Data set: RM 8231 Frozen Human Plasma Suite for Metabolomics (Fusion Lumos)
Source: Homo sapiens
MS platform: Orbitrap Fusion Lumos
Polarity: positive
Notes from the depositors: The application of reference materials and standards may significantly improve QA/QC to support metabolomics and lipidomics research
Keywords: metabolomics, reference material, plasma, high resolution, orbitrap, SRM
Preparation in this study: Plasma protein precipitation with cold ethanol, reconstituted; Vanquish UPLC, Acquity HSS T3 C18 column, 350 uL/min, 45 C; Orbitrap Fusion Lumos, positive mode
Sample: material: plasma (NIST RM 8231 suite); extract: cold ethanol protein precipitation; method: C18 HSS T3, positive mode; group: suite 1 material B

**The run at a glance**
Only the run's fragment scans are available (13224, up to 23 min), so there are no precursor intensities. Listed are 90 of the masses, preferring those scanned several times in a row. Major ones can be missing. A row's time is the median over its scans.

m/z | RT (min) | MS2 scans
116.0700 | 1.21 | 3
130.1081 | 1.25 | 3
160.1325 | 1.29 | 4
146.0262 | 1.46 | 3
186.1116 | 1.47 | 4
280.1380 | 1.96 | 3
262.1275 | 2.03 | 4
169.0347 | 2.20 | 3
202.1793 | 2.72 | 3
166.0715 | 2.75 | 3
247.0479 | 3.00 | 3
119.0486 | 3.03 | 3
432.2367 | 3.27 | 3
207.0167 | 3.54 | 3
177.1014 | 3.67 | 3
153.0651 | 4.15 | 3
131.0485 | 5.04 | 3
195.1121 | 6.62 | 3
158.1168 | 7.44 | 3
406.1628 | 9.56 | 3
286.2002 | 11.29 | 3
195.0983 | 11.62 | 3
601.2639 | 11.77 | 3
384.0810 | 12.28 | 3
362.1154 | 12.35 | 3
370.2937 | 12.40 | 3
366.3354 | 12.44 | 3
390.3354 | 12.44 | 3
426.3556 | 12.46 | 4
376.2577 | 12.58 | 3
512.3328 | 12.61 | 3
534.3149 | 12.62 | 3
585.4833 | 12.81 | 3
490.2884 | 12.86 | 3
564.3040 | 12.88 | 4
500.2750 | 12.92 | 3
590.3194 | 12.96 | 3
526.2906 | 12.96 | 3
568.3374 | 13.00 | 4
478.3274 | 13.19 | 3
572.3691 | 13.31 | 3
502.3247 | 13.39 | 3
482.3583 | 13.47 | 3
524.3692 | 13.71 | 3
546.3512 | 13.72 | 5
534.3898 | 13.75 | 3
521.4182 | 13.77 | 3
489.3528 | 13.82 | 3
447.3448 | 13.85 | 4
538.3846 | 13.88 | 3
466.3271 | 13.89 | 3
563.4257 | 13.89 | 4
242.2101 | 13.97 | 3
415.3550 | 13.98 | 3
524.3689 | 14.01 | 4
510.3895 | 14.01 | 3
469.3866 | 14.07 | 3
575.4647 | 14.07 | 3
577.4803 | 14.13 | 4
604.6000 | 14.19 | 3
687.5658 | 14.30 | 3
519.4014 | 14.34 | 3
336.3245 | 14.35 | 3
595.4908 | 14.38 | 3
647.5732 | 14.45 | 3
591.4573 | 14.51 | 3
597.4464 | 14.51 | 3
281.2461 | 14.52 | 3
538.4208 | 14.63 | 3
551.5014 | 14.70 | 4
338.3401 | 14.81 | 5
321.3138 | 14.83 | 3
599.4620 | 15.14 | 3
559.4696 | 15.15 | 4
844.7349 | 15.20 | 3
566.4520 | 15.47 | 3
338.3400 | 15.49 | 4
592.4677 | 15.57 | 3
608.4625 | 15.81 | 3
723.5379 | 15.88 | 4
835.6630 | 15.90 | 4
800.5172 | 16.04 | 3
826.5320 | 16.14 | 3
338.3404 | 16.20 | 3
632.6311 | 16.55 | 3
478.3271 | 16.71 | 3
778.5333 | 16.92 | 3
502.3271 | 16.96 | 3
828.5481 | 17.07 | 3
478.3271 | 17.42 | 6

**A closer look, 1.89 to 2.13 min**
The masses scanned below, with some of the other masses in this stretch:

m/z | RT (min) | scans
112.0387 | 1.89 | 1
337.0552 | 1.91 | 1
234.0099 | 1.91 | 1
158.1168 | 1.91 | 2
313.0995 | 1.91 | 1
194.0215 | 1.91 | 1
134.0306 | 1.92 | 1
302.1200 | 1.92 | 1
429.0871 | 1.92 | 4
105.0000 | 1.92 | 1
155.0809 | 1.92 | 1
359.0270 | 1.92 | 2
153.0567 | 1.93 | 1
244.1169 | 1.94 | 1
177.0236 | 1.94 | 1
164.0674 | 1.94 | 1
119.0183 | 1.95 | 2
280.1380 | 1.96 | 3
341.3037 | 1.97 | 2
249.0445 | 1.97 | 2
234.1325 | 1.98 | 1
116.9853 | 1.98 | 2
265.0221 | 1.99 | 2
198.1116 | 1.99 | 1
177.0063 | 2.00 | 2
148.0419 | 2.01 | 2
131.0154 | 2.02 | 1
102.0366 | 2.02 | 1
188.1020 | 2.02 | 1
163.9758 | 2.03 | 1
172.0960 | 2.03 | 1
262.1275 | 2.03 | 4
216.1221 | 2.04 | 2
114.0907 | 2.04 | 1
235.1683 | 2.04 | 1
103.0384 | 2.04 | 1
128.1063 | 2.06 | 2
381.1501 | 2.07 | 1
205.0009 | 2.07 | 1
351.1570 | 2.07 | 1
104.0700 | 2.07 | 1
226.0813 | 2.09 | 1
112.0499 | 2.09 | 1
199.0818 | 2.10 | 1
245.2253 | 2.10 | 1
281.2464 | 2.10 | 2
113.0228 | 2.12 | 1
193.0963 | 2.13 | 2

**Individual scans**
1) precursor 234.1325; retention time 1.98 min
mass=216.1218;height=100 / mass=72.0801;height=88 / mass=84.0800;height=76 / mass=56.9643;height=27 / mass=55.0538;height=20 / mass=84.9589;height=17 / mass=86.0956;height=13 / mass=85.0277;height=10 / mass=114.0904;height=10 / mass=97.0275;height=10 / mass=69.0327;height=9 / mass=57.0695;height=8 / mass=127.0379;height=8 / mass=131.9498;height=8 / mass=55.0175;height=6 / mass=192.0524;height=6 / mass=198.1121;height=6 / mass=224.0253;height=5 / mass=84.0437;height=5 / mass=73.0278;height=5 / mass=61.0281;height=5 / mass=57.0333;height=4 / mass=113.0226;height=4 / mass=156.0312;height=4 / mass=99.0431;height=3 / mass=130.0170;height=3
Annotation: Composition C10H20NO5+; not identified further.

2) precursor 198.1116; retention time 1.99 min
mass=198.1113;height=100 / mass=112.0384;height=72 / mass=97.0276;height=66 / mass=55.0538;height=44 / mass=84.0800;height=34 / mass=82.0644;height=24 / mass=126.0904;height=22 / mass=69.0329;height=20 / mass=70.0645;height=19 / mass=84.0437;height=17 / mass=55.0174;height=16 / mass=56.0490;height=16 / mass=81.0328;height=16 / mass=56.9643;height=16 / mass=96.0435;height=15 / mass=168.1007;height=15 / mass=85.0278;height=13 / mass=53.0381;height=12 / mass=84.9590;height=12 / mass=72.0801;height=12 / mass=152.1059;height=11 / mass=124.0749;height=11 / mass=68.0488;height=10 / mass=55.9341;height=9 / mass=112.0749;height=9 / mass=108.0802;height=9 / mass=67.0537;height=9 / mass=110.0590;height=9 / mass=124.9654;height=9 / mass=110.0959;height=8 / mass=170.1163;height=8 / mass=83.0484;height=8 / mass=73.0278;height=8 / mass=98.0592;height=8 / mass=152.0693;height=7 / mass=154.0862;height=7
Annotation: Composition C10H16NO3+; not identified further.

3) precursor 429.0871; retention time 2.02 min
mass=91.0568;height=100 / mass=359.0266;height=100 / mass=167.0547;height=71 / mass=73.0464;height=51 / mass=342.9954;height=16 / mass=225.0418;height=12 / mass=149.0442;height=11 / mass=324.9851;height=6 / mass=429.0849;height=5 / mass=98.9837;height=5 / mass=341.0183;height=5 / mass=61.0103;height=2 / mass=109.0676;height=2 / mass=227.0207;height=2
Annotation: Reads as siloxane background ion.

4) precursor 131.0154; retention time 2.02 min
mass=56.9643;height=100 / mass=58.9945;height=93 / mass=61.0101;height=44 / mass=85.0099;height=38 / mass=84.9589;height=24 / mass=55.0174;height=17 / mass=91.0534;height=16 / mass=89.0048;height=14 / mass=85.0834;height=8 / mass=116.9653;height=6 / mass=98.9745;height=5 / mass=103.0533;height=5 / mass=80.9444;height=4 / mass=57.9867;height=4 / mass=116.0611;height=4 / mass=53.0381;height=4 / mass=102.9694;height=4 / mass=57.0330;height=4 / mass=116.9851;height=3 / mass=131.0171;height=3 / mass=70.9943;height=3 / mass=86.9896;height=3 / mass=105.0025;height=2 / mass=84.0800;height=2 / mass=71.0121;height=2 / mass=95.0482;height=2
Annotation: Mass differences fit C2H2O to 89.0048, CH2O2 to 85.0099. Ion formula probably C5H7O2S+.

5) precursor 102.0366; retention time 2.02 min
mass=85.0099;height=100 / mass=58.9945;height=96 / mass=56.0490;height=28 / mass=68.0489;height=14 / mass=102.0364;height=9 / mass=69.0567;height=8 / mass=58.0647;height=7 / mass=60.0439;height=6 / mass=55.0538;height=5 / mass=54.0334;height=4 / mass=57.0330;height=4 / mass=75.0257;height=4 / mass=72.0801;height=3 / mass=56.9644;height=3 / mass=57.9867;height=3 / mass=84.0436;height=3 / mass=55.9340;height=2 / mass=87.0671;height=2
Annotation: Composition C4H8NS+; not identified further. Possibly formed in the source.

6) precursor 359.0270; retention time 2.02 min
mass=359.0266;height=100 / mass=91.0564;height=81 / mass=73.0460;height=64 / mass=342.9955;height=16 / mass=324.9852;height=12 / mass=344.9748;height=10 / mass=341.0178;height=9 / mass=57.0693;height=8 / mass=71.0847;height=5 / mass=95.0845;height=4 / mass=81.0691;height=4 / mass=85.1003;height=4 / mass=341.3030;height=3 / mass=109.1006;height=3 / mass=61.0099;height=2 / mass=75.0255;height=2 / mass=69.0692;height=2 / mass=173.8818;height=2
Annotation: Fragments with one fitting formula: 95.0845 C7H11+, 71.0847 C5H11+, 57.0693 C4H9+.

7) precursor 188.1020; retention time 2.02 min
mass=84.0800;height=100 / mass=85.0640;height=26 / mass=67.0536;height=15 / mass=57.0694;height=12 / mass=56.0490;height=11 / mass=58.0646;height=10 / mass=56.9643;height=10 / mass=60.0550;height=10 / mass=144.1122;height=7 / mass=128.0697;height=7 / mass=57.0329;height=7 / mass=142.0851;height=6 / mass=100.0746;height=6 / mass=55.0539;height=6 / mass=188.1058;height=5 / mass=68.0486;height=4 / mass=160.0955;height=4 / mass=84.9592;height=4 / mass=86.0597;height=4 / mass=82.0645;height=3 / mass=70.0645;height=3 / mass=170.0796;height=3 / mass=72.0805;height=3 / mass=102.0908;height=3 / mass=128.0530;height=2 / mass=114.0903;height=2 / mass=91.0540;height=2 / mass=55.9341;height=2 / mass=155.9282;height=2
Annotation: Ion C7H14N3O3+, likely [M+H]+ of C7H13N3O3; structure open.
Possible structures for C7H13N3O3 [M+H]+ (probability): 6-(diaminomethylideneamino)-2-oxohexanoic acid, NC(N)=NCCCCC(=O)C(=O)O (37%); 5-guanidino-3-methyl-2-oxopentanoic acid, CC(CCNC(=N)N)C(=O)C(=O)O (10%); other (53%)

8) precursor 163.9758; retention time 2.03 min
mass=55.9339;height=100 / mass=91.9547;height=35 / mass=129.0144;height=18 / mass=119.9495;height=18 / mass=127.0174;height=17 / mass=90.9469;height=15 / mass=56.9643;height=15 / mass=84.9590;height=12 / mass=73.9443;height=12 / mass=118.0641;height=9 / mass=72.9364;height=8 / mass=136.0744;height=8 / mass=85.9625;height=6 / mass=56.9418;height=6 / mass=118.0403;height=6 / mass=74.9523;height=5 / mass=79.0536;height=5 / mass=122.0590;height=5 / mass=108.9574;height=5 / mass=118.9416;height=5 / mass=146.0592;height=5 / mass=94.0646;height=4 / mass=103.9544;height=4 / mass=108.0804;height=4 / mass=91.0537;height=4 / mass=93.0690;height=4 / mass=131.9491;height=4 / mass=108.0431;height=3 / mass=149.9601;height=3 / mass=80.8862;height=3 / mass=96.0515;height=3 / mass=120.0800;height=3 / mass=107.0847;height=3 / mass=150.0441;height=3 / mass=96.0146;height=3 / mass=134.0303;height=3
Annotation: Reads as iron adduct ion (FeC3H8O4+).

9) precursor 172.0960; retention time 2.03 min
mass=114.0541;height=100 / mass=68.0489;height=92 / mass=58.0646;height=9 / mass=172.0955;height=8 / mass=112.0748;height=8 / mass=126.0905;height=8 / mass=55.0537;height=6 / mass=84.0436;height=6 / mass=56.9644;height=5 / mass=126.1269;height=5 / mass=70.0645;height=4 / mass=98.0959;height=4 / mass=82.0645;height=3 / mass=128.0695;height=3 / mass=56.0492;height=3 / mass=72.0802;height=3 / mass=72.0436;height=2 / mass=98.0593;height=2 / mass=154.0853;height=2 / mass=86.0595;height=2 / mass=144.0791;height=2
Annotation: Composition C8H14NO3+; not identified further.

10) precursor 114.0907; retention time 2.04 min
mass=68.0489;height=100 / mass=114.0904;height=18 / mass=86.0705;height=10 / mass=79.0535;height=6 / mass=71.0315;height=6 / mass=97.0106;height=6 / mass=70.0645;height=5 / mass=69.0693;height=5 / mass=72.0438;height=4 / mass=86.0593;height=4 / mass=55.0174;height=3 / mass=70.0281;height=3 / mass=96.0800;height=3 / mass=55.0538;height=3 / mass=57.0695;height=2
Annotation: Mass differences fit C2H6O to 68.0489. Ion C6H12NO+, likely [M+H]+ of C6H11NO; structure open.
Possible structures for C6H11NO [M+H]+ (probability): Caprolactam, OC1=NCCCCC1 (16%); 2-imino-4-methylpentanal, CC(C)CC(=N)C=O (5%); 2-iminohexanal, CCCCC(=N)C=O (5%); other (74%)

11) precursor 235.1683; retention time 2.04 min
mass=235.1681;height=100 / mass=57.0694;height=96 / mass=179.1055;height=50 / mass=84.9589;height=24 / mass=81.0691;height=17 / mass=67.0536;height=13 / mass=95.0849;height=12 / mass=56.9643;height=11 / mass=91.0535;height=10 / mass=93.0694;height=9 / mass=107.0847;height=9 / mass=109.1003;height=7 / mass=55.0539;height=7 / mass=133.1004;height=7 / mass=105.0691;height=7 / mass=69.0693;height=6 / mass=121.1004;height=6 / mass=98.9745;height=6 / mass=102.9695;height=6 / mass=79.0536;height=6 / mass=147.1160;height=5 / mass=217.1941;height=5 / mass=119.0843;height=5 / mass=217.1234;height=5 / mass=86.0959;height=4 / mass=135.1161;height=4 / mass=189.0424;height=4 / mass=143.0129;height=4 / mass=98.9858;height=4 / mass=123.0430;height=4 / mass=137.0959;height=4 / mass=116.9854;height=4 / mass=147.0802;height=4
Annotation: Mass differences fit C4H8 to 179.1055. [M+H]+ of C15H22O2; a weak lead is 3,5-Ditert-butyl-4-hydroxybenzaldehyde, CC(C)(C)c1cc(C=O)cc(C(C)(C)C)c1O or something close to it.
Possible structures for C15H22O2 [M+H]+ (probability): 3,5-Ditert-butyl-4-hydroxybenzaldehyde, CC(C)(C)c1cc(C=O)cc(C(C)(C)C)c1O (36%); 3,5-Di-tert-butylsalicylaldehyde, CC(C)(C)c1cc(C=O)c(O)c(C(C)(C)C)c1 (12%); other (52%)

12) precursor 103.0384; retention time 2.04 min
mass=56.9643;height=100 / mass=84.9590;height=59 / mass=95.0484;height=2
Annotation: Ion formula probably C4H7O3+. This ion alone may not settle the call. Some main peaks are unassigned, so the spectrum may be mixed.

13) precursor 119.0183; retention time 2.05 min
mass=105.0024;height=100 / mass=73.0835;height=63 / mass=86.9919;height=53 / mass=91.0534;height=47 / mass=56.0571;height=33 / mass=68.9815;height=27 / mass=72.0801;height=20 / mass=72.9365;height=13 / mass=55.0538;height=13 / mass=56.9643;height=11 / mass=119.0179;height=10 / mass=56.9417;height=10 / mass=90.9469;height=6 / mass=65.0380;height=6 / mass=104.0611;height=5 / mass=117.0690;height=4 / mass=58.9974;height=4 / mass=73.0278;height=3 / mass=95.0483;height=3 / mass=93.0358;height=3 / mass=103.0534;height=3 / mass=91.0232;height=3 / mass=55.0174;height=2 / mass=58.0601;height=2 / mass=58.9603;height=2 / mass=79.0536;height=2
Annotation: Reads as magnesium adduct ion (MgC2H7O4+).

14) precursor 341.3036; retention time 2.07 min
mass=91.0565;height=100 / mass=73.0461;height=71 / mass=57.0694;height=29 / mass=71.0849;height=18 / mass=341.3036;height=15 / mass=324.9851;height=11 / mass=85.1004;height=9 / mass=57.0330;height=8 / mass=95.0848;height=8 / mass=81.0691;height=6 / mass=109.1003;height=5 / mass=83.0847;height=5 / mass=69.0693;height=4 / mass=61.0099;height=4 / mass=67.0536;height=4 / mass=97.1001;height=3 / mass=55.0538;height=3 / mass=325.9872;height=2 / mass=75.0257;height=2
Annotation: Composition C21H41O3+; not identified further. A better scan would help confirm this. Some main peaks are unassigned, so the spectrum may be mixed.

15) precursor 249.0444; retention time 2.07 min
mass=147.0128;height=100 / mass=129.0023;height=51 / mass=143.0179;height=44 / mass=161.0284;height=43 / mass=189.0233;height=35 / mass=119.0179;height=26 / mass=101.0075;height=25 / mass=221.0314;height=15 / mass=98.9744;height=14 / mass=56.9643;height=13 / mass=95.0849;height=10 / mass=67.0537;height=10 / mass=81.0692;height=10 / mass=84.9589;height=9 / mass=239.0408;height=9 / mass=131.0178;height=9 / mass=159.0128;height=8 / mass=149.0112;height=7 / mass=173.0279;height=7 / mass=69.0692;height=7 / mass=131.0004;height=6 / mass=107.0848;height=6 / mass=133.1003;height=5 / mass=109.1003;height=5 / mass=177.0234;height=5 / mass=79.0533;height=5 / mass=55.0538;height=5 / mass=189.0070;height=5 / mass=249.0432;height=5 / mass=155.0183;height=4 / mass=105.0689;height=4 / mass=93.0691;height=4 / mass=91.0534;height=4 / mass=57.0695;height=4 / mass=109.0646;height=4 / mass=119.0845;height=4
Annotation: Mass differences fit C2H4O2 to 189.0233.

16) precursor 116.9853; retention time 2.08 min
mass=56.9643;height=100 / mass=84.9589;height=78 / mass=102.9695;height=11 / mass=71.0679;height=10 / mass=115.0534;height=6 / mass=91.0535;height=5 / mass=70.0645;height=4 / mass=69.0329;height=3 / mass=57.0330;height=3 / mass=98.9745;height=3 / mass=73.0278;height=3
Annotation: Reads as inorganic or metal-containing ion.

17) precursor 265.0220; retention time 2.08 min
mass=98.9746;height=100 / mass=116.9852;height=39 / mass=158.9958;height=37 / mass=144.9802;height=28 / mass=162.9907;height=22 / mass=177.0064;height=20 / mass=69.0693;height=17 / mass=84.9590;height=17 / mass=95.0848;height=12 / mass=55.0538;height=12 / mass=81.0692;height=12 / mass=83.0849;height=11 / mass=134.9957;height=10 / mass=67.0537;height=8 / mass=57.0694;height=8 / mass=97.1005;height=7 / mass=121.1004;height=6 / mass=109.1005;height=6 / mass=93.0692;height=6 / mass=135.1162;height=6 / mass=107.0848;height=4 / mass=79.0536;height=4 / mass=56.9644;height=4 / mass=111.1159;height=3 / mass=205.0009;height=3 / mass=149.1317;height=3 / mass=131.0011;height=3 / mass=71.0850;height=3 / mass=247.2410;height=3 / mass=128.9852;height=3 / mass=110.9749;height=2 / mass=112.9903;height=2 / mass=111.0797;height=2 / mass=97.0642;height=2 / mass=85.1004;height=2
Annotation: Reads as calcium adduct ion (CaC7H13O8+). A better scan would help confirm this.

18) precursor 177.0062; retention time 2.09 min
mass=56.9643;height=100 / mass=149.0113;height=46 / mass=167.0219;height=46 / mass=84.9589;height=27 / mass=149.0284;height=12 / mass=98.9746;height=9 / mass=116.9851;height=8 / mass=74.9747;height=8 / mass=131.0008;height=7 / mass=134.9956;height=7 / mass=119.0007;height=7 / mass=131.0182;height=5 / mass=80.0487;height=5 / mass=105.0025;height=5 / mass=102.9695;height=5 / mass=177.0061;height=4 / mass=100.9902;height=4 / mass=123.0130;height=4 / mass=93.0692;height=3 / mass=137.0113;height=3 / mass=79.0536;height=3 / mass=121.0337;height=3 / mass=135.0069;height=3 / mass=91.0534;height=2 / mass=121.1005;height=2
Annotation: Reads as calcium adduct ion (CaC4H9O5+).

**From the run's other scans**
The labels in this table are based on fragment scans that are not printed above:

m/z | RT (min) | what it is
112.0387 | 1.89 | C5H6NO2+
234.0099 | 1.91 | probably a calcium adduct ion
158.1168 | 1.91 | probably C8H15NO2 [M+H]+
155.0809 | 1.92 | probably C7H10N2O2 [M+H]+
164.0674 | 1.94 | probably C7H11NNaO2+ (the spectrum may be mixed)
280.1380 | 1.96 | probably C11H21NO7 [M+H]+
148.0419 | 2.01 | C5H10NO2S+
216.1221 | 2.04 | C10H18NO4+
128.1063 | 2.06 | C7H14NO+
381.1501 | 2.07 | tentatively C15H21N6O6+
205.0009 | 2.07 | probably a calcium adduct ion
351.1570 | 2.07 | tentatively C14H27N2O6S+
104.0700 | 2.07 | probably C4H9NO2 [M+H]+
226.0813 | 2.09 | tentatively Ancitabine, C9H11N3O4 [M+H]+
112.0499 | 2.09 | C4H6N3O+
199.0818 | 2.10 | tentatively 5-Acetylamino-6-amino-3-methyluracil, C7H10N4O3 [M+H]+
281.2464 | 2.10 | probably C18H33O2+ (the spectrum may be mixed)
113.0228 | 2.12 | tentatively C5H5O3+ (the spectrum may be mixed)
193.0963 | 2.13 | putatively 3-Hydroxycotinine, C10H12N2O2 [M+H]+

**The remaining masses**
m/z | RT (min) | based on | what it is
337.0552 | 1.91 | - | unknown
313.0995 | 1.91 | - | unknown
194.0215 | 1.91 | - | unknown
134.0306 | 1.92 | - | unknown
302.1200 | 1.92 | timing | probably [M+Na]+ of the molecule that gives 280.1380 (C11H21NO7)
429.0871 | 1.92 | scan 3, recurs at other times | probably a siloxane background ion (perhaps background, or a peak's tail)
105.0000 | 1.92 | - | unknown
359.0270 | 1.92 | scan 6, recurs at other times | unknown (perhaps background, or a peak's tail)
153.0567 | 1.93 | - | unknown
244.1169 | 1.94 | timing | probably [M+H-2H2O]+ of the molecule that gives 280.1380 (C11H21NO7)
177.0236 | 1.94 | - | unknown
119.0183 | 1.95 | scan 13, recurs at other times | probably a magnesium adduct ion (perhaps background, or a peak's tail)
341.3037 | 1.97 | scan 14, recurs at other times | probably C21H41O3+ (the spectrum may be mixed) (perhaps background, or a peak's tail)
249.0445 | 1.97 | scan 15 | unknown
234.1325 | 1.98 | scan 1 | C10H20NO5+
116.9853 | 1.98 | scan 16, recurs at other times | probably an inorganic or metal-containing ion (perhaps background, or a peak's tail)
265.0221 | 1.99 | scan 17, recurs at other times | probably a calcium adduct ion (perhaps background, or a peak's tail)
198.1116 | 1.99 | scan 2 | C10H16NO3+
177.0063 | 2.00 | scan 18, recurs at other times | probably a calcium adduct ion (perhaps background, or a peak's tail)
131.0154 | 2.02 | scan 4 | tentatively C5H7O2S+
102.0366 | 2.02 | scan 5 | C4H8NS+
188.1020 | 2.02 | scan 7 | probably C7H13N3O3 [M+H]+
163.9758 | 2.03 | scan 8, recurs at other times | probably an iron adduct ion (perhaps background, or a peak's tail)
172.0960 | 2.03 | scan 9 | C8H14NO3+
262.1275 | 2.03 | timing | probably [M+H-H2O]+ of the molecule that gives 280.1380 (C11H21NO7)
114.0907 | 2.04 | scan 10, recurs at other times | probably C6H11NO [M+H]+ (perhaps background, or a peak's tail)
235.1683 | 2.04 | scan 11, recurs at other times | tentatively 3,5-Ditert-butyl-4-hydroxybenzaldehyde or an isomer, C15H22O2 [M+H]+, usually a lab contaminant (perhaps background, or a peak's tail)
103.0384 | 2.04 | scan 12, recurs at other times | tentatively C4H7O3+ (the spectrum may be mixed) (perhaps background, or a peak's tail)
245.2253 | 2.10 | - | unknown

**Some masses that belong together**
- At 1.96 min, 4 masses probably come from one molecule, C11H21NO7: 280.1380 [M+H]+, 302.1200 [M+Na]+, 262.1275 [M+H-H2O]+ and 244.1169 [M+H-2H2O]+.